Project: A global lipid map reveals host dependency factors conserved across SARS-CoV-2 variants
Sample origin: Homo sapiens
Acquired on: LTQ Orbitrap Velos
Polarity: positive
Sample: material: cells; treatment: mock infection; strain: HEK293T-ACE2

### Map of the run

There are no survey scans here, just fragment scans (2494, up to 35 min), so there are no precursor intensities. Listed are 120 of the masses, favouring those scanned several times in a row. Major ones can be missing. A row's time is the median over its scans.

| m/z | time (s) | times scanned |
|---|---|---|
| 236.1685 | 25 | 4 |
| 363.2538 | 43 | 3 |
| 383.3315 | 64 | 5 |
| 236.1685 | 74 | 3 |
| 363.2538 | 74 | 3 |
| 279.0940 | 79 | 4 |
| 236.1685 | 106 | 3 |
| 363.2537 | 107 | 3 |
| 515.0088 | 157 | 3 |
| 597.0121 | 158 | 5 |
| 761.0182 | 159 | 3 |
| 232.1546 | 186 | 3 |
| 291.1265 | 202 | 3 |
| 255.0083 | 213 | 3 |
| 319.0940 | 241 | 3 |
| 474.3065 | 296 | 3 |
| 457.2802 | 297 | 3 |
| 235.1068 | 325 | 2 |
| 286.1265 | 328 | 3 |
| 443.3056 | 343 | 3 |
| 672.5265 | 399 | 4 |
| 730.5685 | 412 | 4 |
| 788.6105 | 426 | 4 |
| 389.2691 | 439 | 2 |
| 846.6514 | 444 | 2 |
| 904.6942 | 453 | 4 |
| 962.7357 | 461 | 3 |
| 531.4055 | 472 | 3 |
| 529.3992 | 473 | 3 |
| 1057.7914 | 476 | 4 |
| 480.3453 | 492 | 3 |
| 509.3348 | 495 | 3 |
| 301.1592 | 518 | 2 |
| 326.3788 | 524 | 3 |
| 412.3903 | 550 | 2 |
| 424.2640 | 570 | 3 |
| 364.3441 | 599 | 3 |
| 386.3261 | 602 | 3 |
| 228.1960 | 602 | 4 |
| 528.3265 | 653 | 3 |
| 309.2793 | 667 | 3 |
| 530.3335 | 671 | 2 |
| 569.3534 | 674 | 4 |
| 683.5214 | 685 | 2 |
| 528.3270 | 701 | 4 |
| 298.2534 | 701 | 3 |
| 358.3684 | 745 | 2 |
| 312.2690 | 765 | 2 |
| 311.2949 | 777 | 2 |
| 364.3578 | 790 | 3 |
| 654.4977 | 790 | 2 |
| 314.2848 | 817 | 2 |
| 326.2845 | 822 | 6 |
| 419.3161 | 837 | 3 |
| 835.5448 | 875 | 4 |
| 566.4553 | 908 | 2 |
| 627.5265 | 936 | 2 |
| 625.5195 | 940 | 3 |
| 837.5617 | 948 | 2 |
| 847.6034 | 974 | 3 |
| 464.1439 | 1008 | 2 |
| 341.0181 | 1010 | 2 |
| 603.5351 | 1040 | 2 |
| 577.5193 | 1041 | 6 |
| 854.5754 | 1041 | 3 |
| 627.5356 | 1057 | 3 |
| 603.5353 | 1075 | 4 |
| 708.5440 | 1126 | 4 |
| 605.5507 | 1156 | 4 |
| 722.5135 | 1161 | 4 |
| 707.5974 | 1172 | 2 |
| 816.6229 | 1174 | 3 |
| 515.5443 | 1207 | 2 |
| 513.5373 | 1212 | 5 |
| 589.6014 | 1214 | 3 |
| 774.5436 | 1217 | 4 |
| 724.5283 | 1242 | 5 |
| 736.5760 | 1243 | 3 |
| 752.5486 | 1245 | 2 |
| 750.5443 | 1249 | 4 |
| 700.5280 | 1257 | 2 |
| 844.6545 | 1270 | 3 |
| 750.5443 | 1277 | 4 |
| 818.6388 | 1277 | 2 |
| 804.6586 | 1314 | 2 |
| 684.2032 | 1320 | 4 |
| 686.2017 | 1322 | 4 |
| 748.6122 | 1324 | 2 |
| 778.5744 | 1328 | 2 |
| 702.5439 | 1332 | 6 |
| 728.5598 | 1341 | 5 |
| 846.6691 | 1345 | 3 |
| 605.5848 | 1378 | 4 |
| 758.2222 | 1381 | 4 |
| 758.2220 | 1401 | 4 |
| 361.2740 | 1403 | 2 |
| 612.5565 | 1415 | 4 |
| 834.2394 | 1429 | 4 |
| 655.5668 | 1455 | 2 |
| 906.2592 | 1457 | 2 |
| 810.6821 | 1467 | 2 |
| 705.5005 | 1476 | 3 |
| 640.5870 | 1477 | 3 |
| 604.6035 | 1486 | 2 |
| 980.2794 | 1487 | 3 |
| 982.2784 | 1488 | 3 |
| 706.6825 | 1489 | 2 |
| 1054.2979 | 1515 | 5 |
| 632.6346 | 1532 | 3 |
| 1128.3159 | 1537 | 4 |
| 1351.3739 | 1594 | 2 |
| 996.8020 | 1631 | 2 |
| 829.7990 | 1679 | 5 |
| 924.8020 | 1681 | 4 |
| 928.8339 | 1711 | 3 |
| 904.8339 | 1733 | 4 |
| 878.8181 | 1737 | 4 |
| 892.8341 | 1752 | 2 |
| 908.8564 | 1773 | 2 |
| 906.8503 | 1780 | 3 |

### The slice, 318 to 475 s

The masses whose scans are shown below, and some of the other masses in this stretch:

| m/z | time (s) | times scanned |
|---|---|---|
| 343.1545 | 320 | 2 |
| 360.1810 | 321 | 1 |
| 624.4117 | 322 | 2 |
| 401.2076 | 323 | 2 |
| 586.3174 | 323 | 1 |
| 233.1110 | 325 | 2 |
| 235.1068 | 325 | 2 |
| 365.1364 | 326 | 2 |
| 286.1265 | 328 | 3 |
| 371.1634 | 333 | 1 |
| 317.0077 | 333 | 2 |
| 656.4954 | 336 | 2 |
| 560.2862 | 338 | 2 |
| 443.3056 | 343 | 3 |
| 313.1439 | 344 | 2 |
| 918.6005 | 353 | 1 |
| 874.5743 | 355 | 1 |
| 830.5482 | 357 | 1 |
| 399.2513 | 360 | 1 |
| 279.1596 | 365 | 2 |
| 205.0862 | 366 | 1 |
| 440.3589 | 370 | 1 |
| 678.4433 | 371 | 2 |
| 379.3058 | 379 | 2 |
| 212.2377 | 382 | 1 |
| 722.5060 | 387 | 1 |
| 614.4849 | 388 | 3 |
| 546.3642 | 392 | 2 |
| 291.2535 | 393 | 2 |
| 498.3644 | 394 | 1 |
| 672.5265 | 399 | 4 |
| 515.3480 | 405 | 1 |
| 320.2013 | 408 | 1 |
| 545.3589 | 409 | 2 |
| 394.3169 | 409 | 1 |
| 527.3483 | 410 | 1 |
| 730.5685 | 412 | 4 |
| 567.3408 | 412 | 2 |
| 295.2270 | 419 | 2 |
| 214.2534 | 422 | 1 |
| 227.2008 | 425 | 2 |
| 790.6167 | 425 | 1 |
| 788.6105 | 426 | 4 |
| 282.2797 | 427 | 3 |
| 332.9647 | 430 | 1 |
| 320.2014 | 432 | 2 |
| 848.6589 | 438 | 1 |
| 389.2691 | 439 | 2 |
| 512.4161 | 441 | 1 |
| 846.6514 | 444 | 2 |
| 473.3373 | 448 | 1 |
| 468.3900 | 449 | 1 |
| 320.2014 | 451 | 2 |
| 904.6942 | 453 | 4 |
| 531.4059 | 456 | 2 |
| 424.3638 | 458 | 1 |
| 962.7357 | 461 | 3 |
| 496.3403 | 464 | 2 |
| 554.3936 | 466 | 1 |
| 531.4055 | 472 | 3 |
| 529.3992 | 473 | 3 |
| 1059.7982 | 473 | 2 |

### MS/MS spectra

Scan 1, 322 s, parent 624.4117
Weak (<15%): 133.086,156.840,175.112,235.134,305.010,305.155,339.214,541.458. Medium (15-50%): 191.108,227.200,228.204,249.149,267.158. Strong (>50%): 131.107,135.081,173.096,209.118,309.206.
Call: Low-mass fragments fit 135.081 C9H11O+, 133.086 C6H13O3+, 131.107 C7H15O2+. No formula scored well. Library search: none.

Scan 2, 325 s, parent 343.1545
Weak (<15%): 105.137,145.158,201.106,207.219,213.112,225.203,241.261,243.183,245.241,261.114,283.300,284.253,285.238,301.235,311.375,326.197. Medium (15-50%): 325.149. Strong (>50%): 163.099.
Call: Tentative composition C20H23O5+. A better scan would help confirm this. Much of the strong signal is not assigned to this ion.

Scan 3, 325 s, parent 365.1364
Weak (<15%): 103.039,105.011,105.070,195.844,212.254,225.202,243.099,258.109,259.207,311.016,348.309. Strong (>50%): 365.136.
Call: Tentative composition C20H22NaO5+. (p = 0.59).
Peak formulas, by exact mass:
- 103.039 = C4H7O3+
- 105.070 = C8H9+
- 243.099 = C13H16NaO3+
- 365.136 = C20H22NaO5+ (precursor)

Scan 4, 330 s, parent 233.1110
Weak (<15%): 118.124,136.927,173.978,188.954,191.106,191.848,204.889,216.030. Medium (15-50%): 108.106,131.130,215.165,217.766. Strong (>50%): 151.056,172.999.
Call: Composition C13H17N2S+; not identified further. A better scan would help confirm this. Much of the strong signal is not assigned to this ion.

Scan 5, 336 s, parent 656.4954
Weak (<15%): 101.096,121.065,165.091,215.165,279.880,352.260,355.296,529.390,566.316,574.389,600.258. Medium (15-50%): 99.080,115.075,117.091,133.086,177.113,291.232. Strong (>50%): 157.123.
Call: C33H70NO11+; most likely C33H66O11 as [M+NH4]+. No structure assigned. (p = 0.90). Likely class: Organooxygen compounds. A better scan would help confirm this.
Chance of each structure for C33H66O11 [M+NH4]+:
- 0.08 C=CCOC(C)COC(C)COC(C)COC(C)COC(C)COC(C)COC(C)COC(C)COC(C)COC(C)CO (in silico)
- 0.07 C=CCOCC(C)OCC(C)OCC(C)OCC(C)OCC(C)OCC(C)OCC(C)OCC(C)OCC(C)OCC(C)O (in silico)
- 0.03 C=CCOCCCOCCCOCCCOCCCOCCCOCCCOCCCOCCCOCCCOCC(C)O
- 0.03 CCC(C)(C)C(=O)OCC(C)OCC(C)OCC(C)OCC(C)OCC(C)OCC(C)OCC(C)OCC(C)OCC(C)O
- 0.79 not listed
Peak formulas, by exact mass:
- 99.080 = C6H11O+
- 101.096 = C6H13O+
- 115.075 = C6H11O2+
- 117.091 = C6H13O2+
- 121.065 = C8H9O+
- 133.086 = C6H13O3+
- 157.123 = C9H17O2+
- 165.091 = C10H13O2+
- 177.113 = C8H17O4+
- 215.165 = C12H23O3+
- 291.232 = C19H31O2+

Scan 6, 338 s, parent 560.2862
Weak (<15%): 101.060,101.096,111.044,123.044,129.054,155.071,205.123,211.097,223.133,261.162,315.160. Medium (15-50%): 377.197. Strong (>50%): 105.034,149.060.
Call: C30H42NO9+; most likely C30H38O9 as [M+NH4]+. No structure assigned. (p = 0.82).
Peak formulas, by exact mass:
- 105.034 = C7H5O+
- 111.044 = C6H7O2+
- 123.044 = C7H7O2+
- 149.060 = C9H9O2+
- 205.123 = C13H17O2+
- 377.197 = C21H29O6+

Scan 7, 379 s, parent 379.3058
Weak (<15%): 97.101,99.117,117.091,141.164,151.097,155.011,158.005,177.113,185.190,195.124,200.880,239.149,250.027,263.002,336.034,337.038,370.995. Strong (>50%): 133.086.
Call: Tentatively 2-[2-[2-[2-(2-decoxyethoxy)ethoxy]ethoxy]ethoxy]ethanol, CCCCCCCCCCOCCOCCOCCOCCOCCO or a related isomer (C20H42O6, [M+H]+). (p = 0.58). Likely class: Organooxygen compounds.
Peak formulas, by exact mass:
- 99.117 = C7H15+
- 117.091 = C6H13O2+
- 133.086 = C6H13O3+
- 151.097 = C6H15O4+
- 177.113 = C8H17O4+
- 195.124 = C8H19O5+
- 239.149 = C10H23O6+

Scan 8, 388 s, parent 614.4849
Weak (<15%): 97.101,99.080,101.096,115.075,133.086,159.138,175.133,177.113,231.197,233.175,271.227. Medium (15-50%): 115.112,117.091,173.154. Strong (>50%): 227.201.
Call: Low-mass fragments fit 173.154 C10H21O2+, 133.086 C6H13O3+, 117.091 C6H13O2+, 115.112 C7H15O+. No formula scored well. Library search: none.

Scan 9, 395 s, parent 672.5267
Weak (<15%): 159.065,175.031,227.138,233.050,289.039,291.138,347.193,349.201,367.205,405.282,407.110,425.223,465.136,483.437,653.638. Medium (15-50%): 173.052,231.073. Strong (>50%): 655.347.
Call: Composition C34H74NO11+; not identified further. A better scan would help confirm this. Much of the strong signal is not assigned to this ion.

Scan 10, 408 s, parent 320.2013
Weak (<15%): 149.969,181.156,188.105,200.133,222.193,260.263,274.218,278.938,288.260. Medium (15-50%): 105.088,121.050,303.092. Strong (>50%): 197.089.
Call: Tentative composition C22H26NO+. A better scan would help confirm this. Much of the strong signal is not assigned to this ion.

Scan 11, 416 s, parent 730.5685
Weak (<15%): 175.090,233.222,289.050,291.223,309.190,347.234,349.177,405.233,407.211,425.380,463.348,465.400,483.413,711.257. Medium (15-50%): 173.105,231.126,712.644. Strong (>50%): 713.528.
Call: Tentative composition C37H80NO12+. A better scan would help confirm this.

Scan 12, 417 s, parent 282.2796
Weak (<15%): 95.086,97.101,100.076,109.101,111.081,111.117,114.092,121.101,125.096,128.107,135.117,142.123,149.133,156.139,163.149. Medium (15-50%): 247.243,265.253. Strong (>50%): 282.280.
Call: A weak lead: FA 18:1 amide, C18H35NO, [M+H]+. (p = 0.61).
Peak formulas, by exact mass:
- 95.086 = C7H11+
- 97.101 = C7H13+
- 100.076 = C5H10NO+
- 109.101 = C8H13+
- 111.081 = C7H11O+
- 111.117 = C8H15+
- 114.092 = C6H12NO+
- 121.101 = C9H13+
- 125.096 = C8H13O+
- 128.107 = C7H14NO+
- 135.117 = C10H15+
- 142.123 = C8H16NO+
- 149.133 = C11H17+
- 156.139 = C9H18NO+
- 247.243 = C18H31+ (H2O + NH3 lost)
- 265.253 = C18H33O+ (NH3 lost)
- 282.280 = C18H36NO+ (precursor)

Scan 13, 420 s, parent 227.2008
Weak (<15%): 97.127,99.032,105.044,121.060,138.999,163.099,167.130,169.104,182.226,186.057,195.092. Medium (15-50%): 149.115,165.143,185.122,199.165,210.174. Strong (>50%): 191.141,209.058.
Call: Composition C14H27O2+; not identified further. A better scan would help confirm this. Much of the strong signal is not assigned to this ion.

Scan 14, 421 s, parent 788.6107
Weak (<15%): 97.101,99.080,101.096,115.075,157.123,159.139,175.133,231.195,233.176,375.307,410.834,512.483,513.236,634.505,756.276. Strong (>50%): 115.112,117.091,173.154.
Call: C40H86NO13+; most likely C40H82O13 as [M+NH4]+. No structure assigned. (p = 0.88). Likely class: Organooxygen compounds.
Chance of each structure for C40H82O13 [M+NH4]+:
- 0.49 CCCCOCC(C)OCC(C)OCC(C)OCC(C)OCC(C)OCC(C)OCC(C)OCC(C)OCC(C)OCC(C)OCC(C)OCC(C)O
- 0.15 CCCCOC(C)COC(C)COC(C)COC(C)COC(C)COC(C)COC(C)COC(C)COC(C)COC(C)COC(C)COC(C)CO
- 0.36 not listed
Peak formulas, by exact mass:
- 101.096 = C6H13O+
- 115.075 = C6H11O2+
- 115.112 = C7H15O+
- 117.091 = C6H13O2+
- 159.139 = C9H19O2+
- 173.154 = C10H21O2+
- 175.133 = C9H19O3+
- 231.195 = C13H27O3+
- 233.176 = C12H25O4+

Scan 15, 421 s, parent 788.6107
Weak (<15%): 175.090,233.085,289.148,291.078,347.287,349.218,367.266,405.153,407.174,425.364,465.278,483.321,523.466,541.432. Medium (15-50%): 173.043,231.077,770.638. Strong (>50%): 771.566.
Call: Tentative composition C40H86NO13+. A better scan would help confirm this.

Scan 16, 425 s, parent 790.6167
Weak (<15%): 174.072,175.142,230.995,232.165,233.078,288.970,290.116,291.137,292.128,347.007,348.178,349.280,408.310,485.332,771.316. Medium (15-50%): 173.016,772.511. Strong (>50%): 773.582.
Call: Tentative composition C40H86NO13+. What was isolated is the M+2 isotope of that ion.

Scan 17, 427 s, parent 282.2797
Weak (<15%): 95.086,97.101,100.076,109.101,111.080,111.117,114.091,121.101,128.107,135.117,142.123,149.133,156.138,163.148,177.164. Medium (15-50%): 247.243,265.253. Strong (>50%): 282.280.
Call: A weak lead: FA 18:1 amide, C18H35NO, [M+H]+. (p = 0.61).
Peak formulas, by exact mass:
- 95.086 = C7H11+
- 97.101 = C7H13+
- 100.076 = C5H10NO+
- 109.101 = C8H13+
- 111.080 = C7H11O+
- 111.117 = C8H15+
- 114.091 = C6H12NO+
- 121.101 = C9H13+
- 128.107 = C7H14NO+
- 135.117 = C10H15+
- 142.123 = C8H16NO+
- 149.133 = C11H17+
- 156.138 = C9H18NO+
- 247.243 = C18H31+ (H2O + NH3 lost)
- 265.253 = C18H33O+ (NH3 lost)
- 282.280 = C18H36NO+ (precursor)

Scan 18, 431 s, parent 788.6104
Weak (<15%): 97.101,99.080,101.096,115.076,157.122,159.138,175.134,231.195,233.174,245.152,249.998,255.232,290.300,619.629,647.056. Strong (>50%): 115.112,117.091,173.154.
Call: C40H86NO13+; most likely C40H82O13 as [M+NH4]+. No structure assigned. (p = 0.88). Likely class: Organooxygen compounds.
Chance of each structure for C40H82O13 [M+NH4]+:
- 0.49 CCCCOCC(C)OCC(C)OCC(C)OCC(C)OCC(C)OCC(C)OCC(C)OCC(C)OCC(C)OCC(C)OCC(C)OCC(C)O
- 0.15 CCCCOC(C)COC(C)COC(C)COC(C)COC(C)COC(C)COC(C)COC(C)COC(C)COC(C)COC(C)COC(C)CO
- 0.36 not listed
Peak formulas, by exact mass:
- 97.101 = C7H13+
- 99.080 = C6H11O+
- 101.096 = C6H13O+
- 115.076 = C6H11O2+
- 115.112 = C7H15O+
- 117.091 = C6H13O2+
- 173.154 = C10H21O2+
- 175.134 = C9H19O3+
- 231.195 = C13H27O3+
- 255.232 = C16H31O2+

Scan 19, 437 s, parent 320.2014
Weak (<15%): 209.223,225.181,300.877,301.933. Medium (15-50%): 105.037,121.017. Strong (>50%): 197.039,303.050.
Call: Tentative composition C22H26NO+. A better scan would help confirm this. Much of the strong signal is not assigned to this ion.

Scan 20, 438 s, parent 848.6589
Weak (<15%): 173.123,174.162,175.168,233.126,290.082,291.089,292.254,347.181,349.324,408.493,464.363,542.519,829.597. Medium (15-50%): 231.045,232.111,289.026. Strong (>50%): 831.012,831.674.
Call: Tentative composition C43H92NO14+. What was isolated is the M+2 isotope of that ion.

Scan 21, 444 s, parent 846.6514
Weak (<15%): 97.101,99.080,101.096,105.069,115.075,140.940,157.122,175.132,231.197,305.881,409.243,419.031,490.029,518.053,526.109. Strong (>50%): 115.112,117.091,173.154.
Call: C43H92NO14+; most likely C43H88O14 as [M+NH4]+. No structure assigned. (p = 0.83). Likely class: Organooxygen compounds.
Chance of each structure for C43H88O14 [M+NH4]+:
- 0.17 CCCCOCC(C)OCC(C)OCC(C)OCC(C)OCC(C)OCC(C)OCC(C)OCC(C)OCC(C)OCC(C)OCC(C)OCC(C)OCC(C)O (in silico)
- 0.09 CCCCOC(C)COC(C)COC(C)COC(C)COC(C)COC(C)COC(C)COC(C)COC(C)COC(C)COC(C)COC(C)COC(C)CO
- 0.74 not listed
Peak formulas, by exact mass:
- 97.101 = C7H13+
- 101.096 = C6H13O+
- 105.069 = C8H9+
- 115.075 = C6H11O2+
- 115.112 = C7H15O+
- 117.091 = C6H13O2+
- 157.122 = C9H17O2+
- 173.154 = C10H21O2+
- 175.132 = C9H19O3+
- 231.197 = C13H27O3+

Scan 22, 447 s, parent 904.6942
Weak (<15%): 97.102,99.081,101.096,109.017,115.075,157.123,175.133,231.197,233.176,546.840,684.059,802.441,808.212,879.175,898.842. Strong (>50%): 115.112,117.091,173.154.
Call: Tentative composition C46H98NO15+. (p = 0.66).
Chance of each structure for C46H94O15 [M+NH4]+:
- 0.43 CCCCOCC(C)OCC(C)OCC(C)OCC(C)OCC(C)OCC(C)OCC(C)OCC(C)OCC(C)OCC(C)OCC(C)OCC(C)OCC(C)OCC(C)O
- 0.09 CCCCOC(C)COC(C)COC(C)COC(C)COC(C)COC(C)COC(C)COC(C)COC(C)COC(C)COC(C)COC(C)COC(C)COC(C)CO
- 0.48 not listed
Peak formulas, by exact mass:
- 101.096 = C6H13O+
- 115.075 = C6H11O2+
- 115.112 = C7H15O+
- 117.091 = C6H13O2+
- 173.154 = C10H21O2+
- 175.133 = C9H19O3+

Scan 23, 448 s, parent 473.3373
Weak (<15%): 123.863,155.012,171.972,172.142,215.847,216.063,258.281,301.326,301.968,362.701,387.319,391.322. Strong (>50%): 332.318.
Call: Mass differences fit C2H8NO4P to 332.318. Tentative formulas, best first: C28H45N2O4+, score 0.20. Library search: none.

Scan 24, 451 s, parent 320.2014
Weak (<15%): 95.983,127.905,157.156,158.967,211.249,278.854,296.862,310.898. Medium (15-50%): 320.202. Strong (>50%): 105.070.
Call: Tentative composition C22H26NO+. (p = 0.69).
Peak formulas, by exact mass:
- 105.070 = C8H9+
- 320.202 = C22H26NO+ (precursor)

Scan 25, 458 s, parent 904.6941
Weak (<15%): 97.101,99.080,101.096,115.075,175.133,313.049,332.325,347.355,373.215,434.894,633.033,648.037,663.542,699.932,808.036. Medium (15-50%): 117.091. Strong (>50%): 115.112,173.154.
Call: Tentative composition C46H98NO15+. (p = 0.66).
Chance of each structure for C46H94O15 [M+NH4]+:
- 0.43 CCCCOCC(C)OCC(C)OCC(C)OCC(C)OCC(C)OCC(C)OCC(C)OCC(C)OCC(C)OCC(C)OCC(C)OCC(C)OCC(C)OCC(C)O
- 0.09 CCCCOC(C)COC(C)COC(C)COC(C)COC(C)COC(C)COC(C)COC(C)COC(C)COC(C)COC(C)COC(C)COC(C)COC(C)CO
- 0.48 not listed
Peak formulas, by exact mass:
- 97.101 = C7H13+
- 99.080 = C6H11O+
- 101.096 = C6H13O+
- 115.075 = C6H11O2+
- 115.112 = C7H15O+
- 117.091 = C6H13O2+
- 173.154 = C10H21O2+
- 175.133 = C9H19O3+

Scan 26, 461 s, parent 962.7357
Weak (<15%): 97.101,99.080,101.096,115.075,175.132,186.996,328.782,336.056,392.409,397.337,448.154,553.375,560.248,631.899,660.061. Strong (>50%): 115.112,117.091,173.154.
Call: Tentative composition C49H104NO16+. (p = 0.50).
Chance of each structure for C49H100O16 [M+NH4]+:
- 0.13 CCCCOCC(C)OCC(C)OCC(C)OCC(C)OCC(C)OCC(C)OCC(C)OCC(C)OCC(C)OCC(C)OCC(C)OCC(C)OCC(C)OCC(C)OCC(C)O (in silico)
- 0.87 not listed
Peak formulas, by exact mass:
- 97.101 = C7H13+
- 99.080 = C6H11O+
- 101.096 = C6H13O+
- 115.075 = C6H11O2+
- 115.112 = C7H15O+
- 117.091 = C6H13O2+
- 173.154 = C10H21O2+

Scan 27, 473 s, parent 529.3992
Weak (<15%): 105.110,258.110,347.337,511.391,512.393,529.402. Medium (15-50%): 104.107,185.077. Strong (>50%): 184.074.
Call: Low-mass fragments fit 104.107 C5H14NO+. Tentative formulas, best first: C32H53N2O4+, score 0.40; C25H58N2O7P+, score 0.09. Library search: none.

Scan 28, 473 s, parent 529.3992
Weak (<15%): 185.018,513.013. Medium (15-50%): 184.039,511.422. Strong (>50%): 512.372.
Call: Tentative composition C32H53N2O4+. A better scan would help confirm this.

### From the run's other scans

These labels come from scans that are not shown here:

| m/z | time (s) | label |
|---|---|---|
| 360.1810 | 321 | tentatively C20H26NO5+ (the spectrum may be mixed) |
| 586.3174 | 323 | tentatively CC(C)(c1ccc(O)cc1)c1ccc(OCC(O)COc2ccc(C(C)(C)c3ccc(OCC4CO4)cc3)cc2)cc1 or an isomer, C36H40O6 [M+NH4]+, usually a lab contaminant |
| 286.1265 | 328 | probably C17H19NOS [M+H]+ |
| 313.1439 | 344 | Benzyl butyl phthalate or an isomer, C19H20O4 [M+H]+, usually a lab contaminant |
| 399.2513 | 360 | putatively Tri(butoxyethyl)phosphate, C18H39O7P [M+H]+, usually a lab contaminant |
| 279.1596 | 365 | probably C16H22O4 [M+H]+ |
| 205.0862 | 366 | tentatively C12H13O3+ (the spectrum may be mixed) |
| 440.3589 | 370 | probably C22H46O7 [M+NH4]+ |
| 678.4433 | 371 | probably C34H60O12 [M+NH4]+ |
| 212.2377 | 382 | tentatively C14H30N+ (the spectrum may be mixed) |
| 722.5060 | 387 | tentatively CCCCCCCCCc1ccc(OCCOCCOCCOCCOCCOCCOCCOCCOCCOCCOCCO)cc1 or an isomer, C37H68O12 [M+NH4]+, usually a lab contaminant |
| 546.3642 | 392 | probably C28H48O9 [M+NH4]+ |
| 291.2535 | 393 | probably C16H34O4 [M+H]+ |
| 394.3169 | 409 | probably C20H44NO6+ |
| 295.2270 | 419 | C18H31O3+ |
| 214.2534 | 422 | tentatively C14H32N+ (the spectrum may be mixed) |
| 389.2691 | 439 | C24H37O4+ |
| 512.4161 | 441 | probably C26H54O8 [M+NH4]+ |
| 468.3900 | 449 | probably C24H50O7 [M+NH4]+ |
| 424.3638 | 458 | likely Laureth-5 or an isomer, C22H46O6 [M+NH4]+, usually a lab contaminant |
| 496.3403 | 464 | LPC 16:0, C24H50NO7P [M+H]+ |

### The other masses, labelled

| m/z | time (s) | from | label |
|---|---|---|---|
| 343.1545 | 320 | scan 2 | tentatively C20H23O5+ (the spectrum may be mixed) |
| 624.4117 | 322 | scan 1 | unknown |
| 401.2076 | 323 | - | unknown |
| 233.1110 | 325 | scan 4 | probably C13H17N2S+ (the spectrum may be mixed) |
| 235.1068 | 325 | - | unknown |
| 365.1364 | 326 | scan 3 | tentatively C20H22NaO5+ |
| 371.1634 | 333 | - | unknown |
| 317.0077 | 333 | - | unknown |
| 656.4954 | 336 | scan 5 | probably C33H66O11 [M+NH4]+ |
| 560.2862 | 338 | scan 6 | probably C30H38O9 [M+NH4]+ |
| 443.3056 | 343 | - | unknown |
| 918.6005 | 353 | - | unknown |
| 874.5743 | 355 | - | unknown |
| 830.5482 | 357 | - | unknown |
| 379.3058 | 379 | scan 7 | tentatively 2-[2-[2-[2-(2-decoxyethoxy)ethoxy]ethoxy]ethoxy]ethanol or an isomer, C20H42O6 [M+H]+, usually a lab contaminant |
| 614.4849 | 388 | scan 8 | unknown |
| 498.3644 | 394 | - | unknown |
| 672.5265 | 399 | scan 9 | probably C34H74NO11+ (the spectrum may be mixed) |
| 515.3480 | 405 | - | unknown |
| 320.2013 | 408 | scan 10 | tentatively C22H26NO+ (the spectrum may be mixed) |
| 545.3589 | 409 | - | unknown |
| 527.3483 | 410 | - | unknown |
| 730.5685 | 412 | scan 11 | tentatively C37H80NO12+ |
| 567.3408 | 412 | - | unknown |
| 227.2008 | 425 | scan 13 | probably C14H27O2+ (the spectrum may be mixed) |
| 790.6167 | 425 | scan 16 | perhaps an isotope peak of C40H86NO13+ |
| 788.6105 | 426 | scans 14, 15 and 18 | probably C40H82O13 [M+NH4]+ |
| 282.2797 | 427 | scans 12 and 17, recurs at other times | tentatively FA 18:1 amide, C18H35NO [M+H]+, usually a lab contaminant (perhaps background, or a peak's tail) |
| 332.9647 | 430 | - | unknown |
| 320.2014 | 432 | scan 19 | tentatively C22H26NO+ (the spectrum may be mixed) |
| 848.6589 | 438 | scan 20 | perhaps an isotope peak of C43H92NO14+ |
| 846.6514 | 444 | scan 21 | probably C43H88O14 [M+NH4]+ |
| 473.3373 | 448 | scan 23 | unknown |
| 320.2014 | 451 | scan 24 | tentatively C22H26NO+ |
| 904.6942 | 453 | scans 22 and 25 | tentatively C46H98NO15+ |
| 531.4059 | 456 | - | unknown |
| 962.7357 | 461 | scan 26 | tentatively C49H104NO16+ |
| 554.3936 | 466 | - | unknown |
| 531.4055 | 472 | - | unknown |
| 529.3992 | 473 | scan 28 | tentatively C32H53N2O4+ |
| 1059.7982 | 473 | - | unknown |